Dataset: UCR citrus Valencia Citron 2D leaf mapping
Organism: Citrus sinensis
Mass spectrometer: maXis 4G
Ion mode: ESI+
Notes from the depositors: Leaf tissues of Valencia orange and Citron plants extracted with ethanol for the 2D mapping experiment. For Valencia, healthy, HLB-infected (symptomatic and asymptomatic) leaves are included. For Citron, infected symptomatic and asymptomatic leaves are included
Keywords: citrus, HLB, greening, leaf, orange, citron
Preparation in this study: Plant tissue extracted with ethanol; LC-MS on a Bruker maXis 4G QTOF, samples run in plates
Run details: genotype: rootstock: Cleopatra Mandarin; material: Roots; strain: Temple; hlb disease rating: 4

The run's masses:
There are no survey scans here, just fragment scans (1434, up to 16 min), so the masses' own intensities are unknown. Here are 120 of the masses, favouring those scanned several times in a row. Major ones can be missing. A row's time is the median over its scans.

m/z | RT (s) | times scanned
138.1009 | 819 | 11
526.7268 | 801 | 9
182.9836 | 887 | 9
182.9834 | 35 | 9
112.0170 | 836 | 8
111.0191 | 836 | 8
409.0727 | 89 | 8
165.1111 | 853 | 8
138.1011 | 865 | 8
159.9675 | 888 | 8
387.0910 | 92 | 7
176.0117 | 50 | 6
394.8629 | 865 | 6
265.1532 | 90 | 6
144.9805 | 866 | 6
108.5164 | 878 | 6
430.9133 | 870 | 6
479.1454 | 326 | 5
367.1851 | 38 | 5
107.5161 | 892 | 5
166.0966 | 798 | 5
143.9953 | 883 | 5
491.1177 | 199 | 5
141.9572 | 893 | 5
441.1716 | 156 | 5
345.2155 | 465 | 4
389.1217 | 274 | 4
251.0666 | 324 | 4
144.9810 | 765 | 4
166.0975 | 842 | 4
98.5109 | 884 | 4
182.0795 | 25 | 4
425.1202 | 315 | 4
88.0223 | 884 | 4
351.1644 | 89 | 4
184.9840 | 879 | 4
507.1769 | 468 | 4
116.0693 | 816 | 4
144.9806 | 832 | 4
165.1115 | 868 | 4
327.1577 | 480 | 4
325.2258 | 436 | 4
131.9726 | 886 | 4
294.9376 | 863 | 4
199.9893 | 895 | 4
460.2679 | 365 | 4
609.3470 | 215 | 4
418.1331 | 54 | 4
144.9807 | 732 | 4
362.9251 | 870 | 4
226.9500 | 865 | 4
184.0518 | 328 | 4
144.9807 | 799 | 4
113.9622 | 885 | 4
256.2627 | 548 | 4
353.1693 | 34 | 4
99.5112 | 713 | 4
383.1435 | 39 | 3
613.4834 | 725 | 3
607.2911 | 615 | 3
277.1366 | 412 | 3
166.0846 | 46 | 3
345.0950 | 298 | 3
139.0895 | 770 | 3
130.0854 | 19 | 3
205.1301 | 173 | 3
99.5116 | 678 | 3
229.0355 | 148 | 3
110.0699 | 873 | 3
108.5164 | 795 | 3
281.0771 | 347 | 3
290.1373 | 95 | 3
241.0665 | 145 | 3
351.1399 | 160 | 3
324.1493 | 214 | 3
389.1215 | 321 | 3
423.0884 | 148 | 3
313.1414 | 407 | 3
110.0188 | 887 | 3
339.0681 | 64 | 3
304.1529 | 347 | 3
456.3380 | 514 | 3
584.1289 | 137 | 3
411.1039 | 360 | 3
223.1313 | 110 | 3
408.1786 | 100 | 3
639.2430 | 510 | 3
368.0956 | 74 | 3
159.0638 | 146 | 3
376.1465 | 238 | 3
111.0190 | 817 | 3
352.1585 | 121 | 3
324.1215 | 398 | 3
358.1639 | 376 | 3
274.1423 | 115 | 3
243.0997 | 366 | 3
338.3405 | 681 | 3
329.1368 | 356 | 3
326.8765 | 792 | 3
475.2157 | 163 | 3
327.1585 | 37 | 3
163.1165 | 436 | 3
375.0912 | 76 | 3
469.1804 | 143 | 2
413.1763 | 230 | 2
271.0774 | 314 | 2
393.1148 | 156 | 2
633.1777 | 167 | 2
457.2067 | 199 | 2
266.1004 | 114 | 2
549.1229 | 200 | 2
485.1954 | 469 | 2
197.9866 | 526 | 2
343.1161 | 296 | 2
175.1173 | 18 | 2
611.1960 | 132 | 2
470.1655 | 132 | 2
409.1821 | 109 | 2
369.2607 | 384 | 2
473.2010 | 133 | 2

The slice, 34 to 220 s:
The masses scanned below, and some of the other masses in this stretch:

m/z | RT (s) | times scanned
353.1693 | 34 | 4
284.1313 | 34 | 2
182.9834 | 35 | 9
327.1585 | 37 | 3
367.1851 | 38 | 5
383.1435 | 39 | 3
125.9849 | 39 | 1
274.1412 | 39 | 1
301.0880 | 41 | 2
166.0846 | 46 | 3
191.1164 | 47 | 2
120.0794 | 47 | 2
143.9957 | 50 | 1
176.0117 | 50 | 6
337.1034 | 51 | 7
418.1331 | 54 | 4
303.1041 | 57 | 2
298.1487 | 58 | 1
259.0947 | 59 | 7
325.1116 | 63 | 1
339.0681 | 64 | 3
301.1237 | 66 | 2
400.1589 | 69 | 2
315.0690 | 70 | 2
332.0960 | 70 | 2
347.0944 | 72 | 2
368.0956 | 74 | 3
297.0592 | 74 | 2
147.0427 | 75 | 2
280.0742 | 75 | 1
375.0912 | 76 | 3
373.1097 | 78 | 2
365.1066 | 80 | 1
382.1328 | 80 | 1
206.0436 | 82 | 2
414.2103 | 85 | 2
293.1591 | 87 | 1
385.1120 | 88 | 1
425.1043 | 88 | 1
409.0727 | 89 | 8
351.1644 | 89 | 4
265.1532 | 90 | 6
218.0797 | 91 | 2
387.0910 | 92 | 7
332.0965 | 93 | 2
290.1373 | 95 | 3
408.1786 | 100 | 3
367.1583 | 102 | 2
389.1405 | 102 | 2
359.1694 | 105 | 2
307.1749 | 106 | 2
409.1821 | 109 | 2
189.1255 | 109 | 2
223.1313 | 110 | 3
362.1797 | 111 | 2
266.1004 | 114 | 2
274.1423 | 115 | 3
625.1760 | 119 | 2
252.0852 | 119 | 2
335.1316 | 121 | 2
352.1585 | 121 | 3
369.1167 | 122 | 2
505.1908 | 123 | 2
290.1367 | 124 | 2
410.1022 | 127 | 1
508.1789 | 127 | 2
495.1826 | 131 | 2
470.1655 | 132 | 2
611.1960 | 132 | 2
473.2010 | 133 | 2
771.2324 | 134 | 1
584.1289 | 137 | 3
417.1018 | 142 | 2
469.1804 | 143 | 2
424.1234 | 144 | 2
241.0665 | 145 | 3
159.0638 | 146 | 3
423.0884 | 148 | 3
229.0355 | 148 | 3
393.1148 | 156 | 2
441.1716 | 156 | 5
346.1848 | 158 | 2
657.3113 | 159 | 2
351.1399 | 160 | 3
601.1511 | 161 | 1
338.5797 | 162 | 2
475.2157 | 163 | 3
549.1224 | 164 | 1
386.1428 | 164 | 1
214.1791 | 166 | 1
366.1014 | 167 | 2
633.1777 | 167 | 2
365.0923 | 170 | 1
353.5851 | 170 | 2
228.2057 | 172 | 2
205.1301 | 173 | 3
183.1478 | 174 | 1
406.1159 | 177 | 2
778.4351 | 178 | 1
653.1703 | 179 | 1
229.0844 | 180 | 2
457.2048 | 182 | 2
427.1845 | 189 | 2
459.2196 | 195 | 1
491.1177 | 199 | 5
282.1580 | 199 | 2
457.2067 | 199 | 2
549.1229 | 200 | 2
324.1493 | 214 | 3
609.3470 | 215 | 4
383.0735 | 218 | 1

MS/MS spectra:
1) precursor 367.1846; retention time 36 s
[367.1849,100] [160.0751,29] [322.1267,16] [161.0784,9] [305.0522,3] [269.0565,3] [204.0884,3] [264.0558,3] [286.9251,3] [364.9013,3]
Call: Likely formula C18H26N2O6 ([M+H]+, ion C18H27N2O6+). This scan alone may not settle the call. Estimated probability 0.93.
Peak assignments: m/z 160.0751 C10H10NO+; m/z 322.1267 C16H20NO6+ (loss of C2H7N); m/z 367.1849 precursor
Ranked candidates for C18H26N2O6 [M+H]+: 0.48 CN(C)CCc1c[nH]c2ccc(OC3OC(CO)C(O)C(O)C3O)cc12; 0.17 CN(C)CCc1c[nH]c2cc(OC3OC(CO)C(O)C(O)C3O)ccc12; 0.35 none of these

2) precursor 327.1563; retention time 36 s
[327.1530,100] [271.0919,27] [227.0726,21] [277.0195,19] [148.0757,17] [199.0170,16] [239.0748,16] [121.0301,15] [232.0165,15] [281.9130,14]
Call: Mass differences fit C4H8 to 271.0919. No confident formula. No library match.

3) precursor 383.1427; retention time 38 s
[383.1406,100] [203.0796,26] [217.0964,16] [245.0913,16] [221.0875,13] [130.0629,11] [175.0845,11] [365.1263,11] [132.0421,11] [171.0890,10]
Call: Likely formula C17H22N2O8 ([M+H]+, ion C17H23N2O8+). This scan alone may not settle the call. Estimated probability 0.83.
Peak assignments: m/z 203.0796 C11H11N2O2+; m/z 217.0964 C12H13N2O2+; m/z 245.0913 C13H13N2O3+; m/z 383.1406 precursor

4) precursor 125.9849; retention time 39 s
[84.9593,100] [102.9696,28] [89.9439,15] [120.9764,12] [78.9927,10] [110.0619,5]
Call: Reads as calcium adduct ion (CaC3H4NO2+). Estimated probability 0.89.

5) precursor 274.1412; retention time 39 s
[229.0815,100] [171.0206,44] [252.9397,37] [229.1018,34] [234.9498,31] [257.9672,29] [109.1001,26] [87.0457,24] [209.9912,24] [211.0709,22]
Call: Best ion formula, uncertain: C16H20NO3+. This scan alone may not settle the call. Some main peaks are unassigned, so the spectrum may be mixed.

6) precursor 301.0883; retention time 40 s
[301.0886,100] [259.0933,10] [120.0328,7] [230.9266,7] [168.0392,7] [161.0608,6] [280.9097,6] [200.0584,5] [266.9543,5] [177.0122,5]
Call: Ion formula C11H18NaO8+; adduct and structure open. This ion alone may not settle the call.

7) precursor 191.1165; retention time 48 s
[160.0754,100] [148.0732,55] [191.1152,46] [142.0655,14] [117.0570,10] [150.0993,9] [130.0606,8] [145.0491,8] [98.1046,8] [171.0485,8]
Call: Likely formula C11H14N2O ([M+H]+, ion C11H15N2O+). Estimated probability 0.87. Class: Indoles and derivatives. This scan alone may not settle the call.
Peak assignments: m/z 142.0655 C10H8N+; m/z 160.0754 C10H10NO+ (loss of CH5N)
Ranked candidates for C11H14N2O [M+H]+: 0.32 N-Methylserotonin, CNCCc1c[nH]c2ccc(O)cc12; 0.12 Norpsilocin, CNCCc1c[nH]c2cccc(O)c12; 0.56 none of these

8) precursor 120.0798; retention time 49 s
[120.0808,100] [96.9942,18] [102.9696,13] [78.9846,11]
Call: Best ion formula, uncertain: C8H10N+.

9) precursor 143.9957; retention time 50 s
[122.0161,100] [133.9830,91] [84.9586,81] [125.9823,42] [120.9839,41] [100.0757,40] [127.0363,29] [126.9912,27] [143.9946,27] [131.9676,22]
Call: Likely inorganic or metal-containing ion. This scan alone may not settle the call. Estimated probability 0.67.

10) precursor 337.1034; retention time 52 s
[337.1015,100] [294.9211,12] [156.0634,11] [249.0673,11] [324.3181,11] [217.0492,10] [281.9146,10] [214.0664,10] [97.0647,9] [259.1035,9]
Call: Ion formula C18H18NaO5+; adduct and structure open. This ion alone may not settle the call.

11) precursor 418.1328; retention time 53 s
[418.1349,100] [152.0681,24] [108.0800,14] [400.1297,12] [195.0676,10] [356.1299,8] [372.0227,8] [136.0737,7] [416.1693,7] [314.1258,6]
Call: Best ion formula, uncertain: C17H24NO11+. This scan alone may not settle the call.

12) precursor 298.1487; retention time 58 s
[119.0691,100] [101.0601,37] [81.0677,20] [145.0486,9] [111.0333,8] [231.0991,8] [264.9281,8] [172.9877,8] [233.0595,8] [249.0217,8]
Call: Fragments with one fitting formula: 119.0691 C5H11O3+. No confident formula. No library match.

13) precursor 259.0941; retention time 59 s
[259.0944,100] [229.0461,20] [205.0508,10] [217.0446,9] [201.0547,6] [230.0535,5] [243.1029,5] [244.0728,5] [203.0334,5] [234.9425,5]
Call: Ion formula C15H15O4+; adduct and structure open. This scan alone may not settle the call.

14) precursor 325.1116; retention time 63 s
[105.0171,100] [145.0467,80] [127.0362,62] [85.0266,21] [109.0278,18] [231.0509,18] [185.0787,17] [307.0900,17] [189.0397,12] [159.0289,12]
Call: Ion formula C12H21O10+; adduct and structure open. This scan alone may not settle the call. Some main peaks are unassigned, so the spectrum may be mixed.

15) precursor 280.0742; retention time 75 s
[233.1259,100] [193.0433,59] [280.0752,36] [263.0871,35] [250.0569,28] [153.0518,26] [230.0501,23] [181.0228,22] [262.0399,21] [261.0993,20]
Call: No confident formula. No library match.

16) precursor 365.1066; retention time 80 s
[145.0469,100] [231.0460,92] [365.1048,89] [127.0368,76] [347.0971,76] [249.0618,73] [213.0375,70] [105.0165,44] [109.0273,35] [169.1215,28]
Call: Best ion formula, uncertain: C14H21O11+. This scan alone may not settle the call.

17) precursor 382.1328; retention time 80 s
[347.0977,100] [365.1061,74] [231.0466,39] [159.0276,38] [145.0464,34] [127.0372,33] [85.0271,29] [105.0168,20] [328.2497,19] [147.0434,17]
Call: Best ion formula, uncertain: C14H24NO11+. This ion alone may not settle the call. Estimated probability 0.66.
Peak assignments: m/z 85.0271 C4H5O2+; m/z 105.0168 C3H5O4+; m/z 147.0434 C9H7O2+; m/z 159.0276 C6H7O5+; m/z 347.0977 C14H19O10+ (loss of H2O + NH3); m/z 365.1061 C14H21O11+ (loss of NH3)

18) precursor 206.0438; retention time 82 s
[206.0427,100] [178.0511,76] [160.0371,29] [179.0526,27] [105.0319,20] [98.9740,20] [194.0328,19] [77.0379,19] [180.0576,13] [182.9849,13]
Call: Best ion formula, uncertain: C10H8NO4+.

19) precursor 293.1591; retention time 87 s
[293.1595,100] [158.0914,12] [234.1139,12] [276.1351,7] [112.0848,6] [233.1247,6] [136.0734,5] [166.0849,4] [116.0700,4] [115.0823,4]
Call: Likely formula C14H20N4O3 ([M+H]+, ion C14H21N4O3+). Estimated probability 0.79. Class: Carboxylic acids and derivatives.
Peak assignments: m/z 116.0700 C5H10NO2+; m/z 158.0914 C6H12N3O2+; m/z 234.1139 C13H16NO3+ (loss of CH5N3); m/z 276.1351 C14H18N3O3+ (loss of NH3); m/z 293.1595 precursor

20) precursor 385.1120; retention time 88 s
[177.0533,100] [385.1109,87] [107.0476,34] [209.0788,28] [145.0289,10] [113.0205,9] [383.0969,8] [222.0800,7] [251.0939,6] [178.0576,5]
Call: Likely formula C17H20O10 ([M+H]+, ion C17H21O10+). Estimated probability 0.86.
Peak assignments: m/z 107.0476 C7H7O+; m/z 145.0289 C9H5O2+; m/z 177.0533 C10H9O3+; m/z 209.0788 C11H13O4+; m/z 385.1109 precursor
Ranked candidates for C17H20O10 [M+H]+: 0.16 COC(=O)C=Cc1ccc(OC2OC(C(=O)O)C(O)C(O)C2O)c(OC)c1 (in silico); 0.84 none of these

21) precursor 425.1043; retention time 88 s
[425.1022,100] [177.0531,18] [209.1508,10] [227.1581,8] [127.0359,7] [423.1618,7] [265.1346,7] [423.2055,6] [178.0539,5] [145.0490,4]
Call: Best ion formula, uncertain: C17H22NaO11+. This ion alone may not settle the call.

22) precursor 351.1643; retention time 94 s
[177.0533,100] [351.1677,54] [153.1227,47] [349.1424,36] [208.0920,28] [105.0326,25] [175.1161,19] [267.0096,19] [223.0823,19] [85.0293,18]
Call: Ion formula C16H23N4O5+; adduct and structure open. This scan alone may not settle the call.

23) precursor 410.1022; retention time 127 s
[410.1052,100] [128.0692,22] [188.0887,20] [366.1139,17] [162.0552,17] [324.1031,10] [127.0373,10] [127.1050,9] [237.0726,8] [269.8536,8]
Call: Best ion formula, uncertain: C16H21NNaO10+. This ion alone may not settle the call. Estimated probability 0.56.
Peak assignments: m/z 162.0552 C9H8NO2+; m/z 188.0887 C6H15NNaO4+; m/z 237.0726 C10H14NaO5+; m/z 324.1031 C13H19NNaO7+ (loss of C3H2O3); m/z 366.1139 C15H21NNaO8+ (loss of CO2); m/z 410.1052 precursor

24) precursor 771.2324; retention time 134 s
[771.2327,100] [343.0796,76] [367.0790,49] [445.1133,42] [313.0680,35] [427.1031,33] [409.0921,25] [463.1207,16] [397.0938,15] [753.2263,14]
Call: [M+H]+ of C34H42O20; a weak lead is 7-O-[alpha-rhamnosyl-(1->2)-glucosyl]isoscoparin, COc1cc(-c2cc(=O)c3c(O)c(C4OC(CO)C(O)C(O)C4O)c(OC4OC(CO)C(O)C(O)C4OC4OC(C)C(O)C(O)C4O)cc3o2)ccc1O or something close to it. Estimated probability 0.52. Class: Flavonoids.
Peak assignments: m/z 313.0680 C17H13O6+; m/z 343.0796 C18H15O7+; m/z 367.0790 C20H15O7+; m/z 409.0921 C22H17O8+; m/z 427.1031 C22H19O9+; m/z 445.1133 C22H21O10+; m/z 463.1207 C22H23O11+; m/z 753.2263 C34H41O19+ (loss of H2O); m/z 771.2327 precursor

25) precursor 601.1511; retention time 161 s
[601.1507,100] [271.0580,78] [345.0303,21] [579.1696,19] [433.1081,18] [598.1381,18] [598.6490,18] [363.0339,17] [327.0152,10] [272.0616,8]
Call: Ion formula C27H30NaO14+; adduct and structure open. This scan alone may not settle the call. Estimated probability 0.94.
Ranked candidates for C27H30O14 [M+Na]+: 0.11 CC1OC(OCC2OC(Oc3ccc4oc(-c5ccc(O)cc5)cc(=O)c4c3O)C(O)C(O)C2O)C(O)C(O)C1O; 0.89 none of these

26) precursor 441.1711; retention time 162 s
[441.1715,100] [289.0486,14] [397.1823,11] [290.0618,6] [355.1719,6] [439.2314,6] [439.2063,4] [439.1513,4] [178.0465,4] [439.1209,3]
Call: Best ion formula, uncertain: C19H30NaO10+. This scan alone may not settle the call.

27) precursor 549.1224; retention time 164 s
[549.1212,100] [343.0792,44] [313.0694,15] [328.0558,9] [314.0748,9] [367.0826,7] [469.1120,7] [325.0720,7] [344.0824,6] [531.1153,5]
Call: Ion formula C25H25O14+; adduct and structure open. This scan alone may not settle the call. Estimated probability 0.95.
Peak assignments: m/z 313.0694 C17H13O6+; m/z 325.0720 C18H13O6+; m/z 343.0792 C18H15O7+; m/z 367.0826 C20H15O7+; m/z 469.1120 C24H21O10+ (loss of CH4O4); m/z 531.1153 C25H23O13+ (loss of H2O); m/z 549.1212 precursor

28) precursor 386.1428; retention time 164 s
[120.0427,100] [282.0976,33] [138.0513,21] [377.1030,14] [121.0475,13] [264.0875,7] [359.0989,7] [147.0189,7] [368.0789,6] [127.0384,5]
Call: Likely formula C17H23NO9 ([M+H]+, ion C17H24NO9+). Estimated probability 0.80. Class: Benzene and substituted derivatives.
Peak assignments: m/z 127.0384 C6H7O3+; m/z 264.0875 C13H14NO5+; m/z 282.0976 C13H16NO6+

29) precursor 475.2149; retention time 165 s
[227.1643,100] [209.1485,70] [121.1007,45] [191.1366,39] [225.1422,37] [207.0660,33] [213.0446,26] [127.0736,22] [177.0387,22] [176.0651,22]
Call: Best ion formula, uncertain: C22H35O11+. This scan alone may not settle the call. Some main peaks are unassigned, so the spectrum may be mixed.

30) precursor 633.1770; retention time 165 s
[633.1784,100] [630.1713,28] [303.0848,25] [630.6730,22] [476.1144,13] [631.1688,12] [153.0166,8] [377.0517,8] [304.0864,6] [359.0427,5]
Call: Ion formula C28H34NaO15+; adduct and structure open.

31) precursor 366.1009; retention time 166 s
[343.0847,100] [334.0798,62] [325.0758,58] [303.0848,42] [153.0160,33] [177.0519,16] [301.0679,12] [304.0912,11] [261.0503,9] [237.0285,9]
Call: Best ion formula, uncertain: C17H20NO6S+. This scan alone may not settle the call. Some main peaks are unassigned, so the spectrum may be mixed.

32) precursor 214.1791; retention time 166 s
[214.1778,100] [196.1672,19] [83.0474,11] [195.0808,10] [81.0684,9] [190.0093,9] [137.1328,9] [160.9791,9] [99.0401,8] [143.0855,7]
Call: Ion formula C12H24NO2+; adduct and structure open. This scan alone may not settle the call.

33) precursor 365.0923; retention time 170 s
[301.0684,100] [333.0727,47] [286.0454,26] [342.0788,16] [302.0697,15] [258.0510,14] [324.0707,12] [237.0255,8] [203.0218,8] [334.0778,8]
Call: Likely metal adduct ion. Estimated probability 0.56.

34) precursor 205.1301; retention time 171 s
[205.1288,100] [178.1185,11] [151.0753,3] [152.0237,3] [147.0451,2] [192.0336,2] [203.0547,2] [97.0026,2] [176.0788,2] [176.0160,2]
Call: Best ion formula, uncertain: C10H18N2NaO+. This scan alone may not settle the call.

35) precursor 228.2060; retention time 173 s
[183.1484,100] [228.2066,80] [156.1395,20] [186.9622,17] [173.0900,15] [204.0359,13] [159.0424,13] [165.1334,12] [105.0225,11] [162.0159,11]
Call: Mass differences fit C2H7N to 183.1484. No confident formula. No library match.

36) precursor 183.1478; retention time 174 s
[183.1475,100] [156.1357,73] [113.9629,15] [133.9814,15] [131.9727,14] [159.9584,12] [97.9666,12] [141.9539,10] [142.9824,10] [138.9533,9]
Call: Ion formula C10H19N2O+; adduct and structure open. This scan alone may not settle the call. Some main peaks are unassigned, so the spectrum may be mixed.

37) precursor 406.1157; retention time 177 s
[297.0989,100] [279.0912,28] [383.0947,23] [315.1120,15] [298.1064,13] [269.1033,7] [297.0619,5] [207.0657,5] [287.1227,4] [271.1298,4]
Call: Tentative formulas, best first: C16H24NO9S+, score 0.15. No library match.

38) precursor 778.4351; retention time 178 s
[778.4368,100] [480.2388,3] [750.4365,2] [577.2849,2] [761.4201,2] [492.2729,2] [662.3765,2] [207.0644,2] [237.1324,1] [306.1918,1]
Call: Mass differences fit CO to 750.4365. No confident formula. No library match.

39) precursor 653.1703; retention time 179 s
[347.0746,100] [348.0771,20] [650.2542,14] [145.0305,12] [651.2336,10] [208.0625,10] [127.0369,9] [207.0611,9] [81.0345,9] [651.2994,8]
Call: Best ion formula, uncertain: C29H33O17+. Estimated probability 0.62.
Peak assignments: m/z 81.0345 C5H5O+; m/z 347.0746 C17H15O8+

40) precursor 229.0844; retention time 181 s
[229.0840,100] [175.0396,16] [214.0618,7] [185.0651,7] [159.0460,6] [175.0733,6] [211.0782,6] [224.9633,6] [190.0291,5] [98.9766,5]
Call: Best ion formula, uncertain: C14H13O3+.

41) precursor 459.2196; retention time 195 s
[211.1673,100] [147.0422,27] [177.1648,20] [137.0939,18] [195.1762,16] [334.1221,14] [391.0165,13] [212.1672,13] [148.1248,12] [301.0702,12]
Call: Best ion formula, uncertain: C22H35O10+. This scan alone may not settle the call. Some main peaks are unassigned, so the spectrum may be mixed.

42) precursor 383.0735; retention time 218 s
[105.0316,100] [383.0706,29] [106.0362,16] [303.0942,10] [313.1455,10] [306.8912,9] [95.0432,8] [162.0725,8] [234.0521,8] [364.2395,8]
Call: Best ion formula, uncertain: C18H16NaO8+. Estimated probability 0.57.
Peak assignments: m/z 105.0316 C5H6NaO+; m/z 383.0706 precursor

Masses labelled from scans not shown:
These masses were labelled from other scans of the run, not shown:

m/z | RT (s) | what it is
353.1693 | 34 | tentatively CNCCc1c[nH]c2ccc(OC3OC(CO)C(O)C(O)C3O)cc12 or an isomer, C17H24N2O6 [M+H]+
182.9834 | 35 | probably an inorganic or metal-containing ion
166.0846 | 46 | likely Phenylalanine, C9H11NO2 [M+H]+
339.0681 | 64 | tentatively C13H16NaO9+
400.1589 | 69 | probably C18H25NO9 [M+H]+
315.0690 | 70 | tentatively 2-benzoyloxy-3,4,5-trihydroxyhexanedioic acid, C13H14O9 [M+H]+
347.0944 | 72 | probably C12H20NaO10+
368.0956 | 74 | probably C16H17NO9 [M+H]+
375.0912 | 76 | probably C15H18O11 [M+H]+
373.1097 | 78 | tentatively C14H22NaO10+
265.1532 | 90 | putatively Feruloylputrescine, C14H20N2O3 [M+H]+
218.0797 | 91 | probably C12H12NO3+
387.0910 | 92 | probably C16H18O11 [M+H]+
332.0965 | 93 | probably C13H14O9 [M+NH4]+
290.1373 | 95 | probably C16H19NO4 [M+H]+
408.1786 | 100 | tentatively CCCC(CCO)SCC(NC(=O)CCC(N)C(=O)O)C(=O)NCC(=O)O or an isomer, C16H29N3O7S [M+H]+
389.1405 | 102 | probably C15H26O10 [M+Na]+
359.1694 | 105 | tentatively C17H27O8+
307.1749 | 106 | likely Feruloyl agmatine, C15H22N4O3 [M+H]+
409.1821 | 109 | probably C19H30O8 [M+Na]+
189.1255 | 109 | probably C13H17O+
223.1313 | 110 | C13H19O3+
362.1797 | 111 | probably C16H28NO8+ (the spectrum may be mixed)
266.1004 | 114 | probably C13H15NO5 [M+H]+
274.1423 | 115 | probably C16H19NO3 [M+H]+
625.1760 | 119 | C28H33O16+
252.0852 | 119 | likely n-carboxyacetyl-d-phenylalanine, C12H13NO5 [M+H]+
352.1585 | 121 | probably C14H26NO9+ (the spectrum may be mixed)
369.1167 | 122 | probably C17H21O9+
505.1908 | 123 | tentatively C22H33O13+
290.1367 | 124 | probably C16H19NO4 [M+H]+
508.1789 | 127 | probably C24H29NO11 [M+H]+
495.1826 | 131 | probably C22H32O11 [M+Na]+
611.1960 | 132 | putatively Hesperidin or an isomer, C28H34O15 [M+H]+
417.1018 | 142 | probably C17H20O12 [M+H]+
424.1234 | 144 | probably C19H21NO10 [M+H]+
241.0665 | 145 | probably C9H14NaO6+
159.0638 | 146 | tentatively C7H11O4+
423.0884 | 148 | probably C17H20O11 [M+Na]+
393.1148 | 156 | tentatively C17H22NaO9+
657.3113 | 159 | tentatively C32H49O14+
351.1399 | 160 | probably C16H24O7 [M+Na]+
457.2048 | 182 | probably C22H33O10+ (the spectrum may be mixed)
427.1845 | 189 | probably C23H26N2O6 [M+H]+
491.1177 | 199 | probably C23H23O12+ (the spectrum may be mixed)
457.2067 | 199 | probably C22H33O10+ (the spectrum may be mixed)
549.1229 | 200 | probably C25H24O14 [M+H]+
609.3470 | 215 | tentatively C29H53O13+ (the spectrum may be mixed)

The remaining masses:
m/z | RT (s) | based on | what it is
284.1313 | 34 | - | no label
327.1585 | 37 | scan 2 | no label
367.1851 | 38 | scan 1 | probably C18H26N2O6 [M+H]+
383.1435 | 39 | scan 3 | probably C17H22N2O8 [M+H]+
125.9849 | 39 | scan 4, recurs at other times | probably a calcium adduct ion (perhaps background, or a peak's tail)
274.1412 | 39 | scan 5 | tentatively C16H20NO3+ (the spectrum may be mixed)
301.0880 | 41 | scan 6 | probably C11H18NaO8+
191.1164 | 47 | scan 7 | probably C11H14N2O [M+H]+
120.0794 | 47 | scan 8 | tentatively C8H10N+
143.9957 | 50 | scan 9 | probably an inorganic or metal-containing ion
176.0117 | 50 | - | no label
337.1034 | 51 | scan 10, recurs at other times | probably C18H18NaO5+ (perhaps background, or a peak's tail)
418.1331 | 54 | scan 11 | tentatively C17H24NO11+
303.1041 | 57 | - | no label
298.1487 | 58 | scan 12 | no label
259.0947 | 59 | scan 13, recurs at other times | probably C15H15O4+ (perhaps background, or a peak's tail)
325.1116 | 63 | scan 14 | probably C12H21O10+ (the spectrum may be mixed)
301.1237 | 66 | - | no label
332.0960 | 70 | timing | probably [M+NH4]+ of the molecule that gives 315.0690 (C13H14O9)
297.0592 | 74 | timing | probably [M+H-H2O]+ of the molecule that gives 315.0690 (C13H14O9)
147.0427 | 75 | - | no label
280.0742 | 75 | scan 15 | no label
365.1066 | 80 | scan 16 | tentatively C14H21O11+
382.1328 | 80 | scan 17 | tentatively C14H24NO11+
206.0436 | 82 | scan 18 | tentatively C10H8NO4+
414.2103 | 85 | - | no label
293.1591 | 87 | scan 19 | probably C14H20N4O3 [M+H]+
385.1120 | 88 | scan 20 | probably C17H20O10 [M+H]+
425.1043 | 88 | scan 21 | tentatively C17H22NaO11+
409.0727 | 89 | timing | probably [M+Na]+ of the molecule that gives 387.0910 (C16H18O11)
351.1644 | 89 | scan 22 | probably C16H23N4O5+
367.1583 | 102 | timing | probably [M+H]+ of the molecule that gives 389.1405 (C15H26O10)
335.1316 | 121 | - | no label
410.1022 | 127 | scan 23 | tentatively C16H21NNaO10+
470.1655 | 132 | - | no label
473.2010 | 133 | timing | probably [M+H]+ of the molecule that gives 495.1826 (C22H32O11)
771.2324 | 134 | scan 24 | tentatively 7-O-[alpha-rhamnosyl-(1->2)-glucosyl]isoscoparin or an isomer, C34H42O20 [M+H]+
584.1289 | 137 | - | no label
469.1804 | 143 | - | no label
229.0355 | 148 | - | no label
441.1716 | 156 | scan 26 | tentatively C19H30NaO10+
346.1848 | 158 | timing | probably [M+NH4]+ of the molecule that gives 351.1399 (C16H24O7)
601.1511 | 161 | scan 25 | probably C27H30NaO14+
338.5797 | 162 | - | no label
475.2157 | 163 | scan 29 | tentatively C22H35O11+ (the spectrum may be mixed)
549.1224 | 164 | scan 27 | probably C25H25O14+
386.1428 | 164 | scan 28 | probably C17H23NO9 [M+H]+
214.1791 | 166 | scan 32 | probably C12H24NO2+
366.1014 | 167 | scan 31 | tentatively C17H20NO6S+ (the spectrum may be mixed)
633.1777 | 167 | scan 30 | probably C28H34NaO15+
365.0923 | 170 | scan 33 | probably a metal adduct ion
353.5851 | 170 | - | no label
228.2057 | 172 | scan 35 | no label
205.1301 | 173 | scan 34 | tentatively C10H18N2NaO+
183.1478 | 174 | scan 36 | probably C10H19N2O+ (the spectrum may be mixed)
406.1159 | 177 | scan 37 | no label
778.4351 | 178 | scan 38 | no label
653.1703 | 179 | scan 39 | tentatively C29H33O17+
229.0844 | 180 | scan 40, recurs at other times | tentatively C14H13O3+ (perhaps background, or a peak's tail)
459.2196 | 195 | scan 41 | tentatively C22H35O10+ (the spectrum may be mixed)
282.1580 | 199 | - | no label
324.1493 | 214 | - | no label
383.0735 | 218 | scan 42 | tentatively C18H16NaO8+

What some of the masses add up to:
- At 70 s, 3 masses probably come from one molecule, tentatively 2-benzoyloxy-3,4,5-trihydroxyhexanedioic acid (C13H14O9): 315.0690 [M+H]+, 332.0960 [M+NH4]+ and 297.0592 [M+H-H2O]+.
- At 92 s, 2 masses probably come from one molecule, C16H18O11: 387.0910 [M+H]+ and 409.0727 [M+Na]+.
- At 102 s, 2 masses probably come from one molecule, C15H26O10: 389.1405 [M+Na]+ and 367.1583 [M+H]+.
- At 131 s, 2 masses probably come from one molecule, C22H32O11: 495.1826 [M+Na]+ and 473.2010 [M+H]+.
- At 160 s, 2 masses probably come from one molecule, C16H24O7: 351.1399 [M+Na]+ and 346.1848 [M+NH4]+.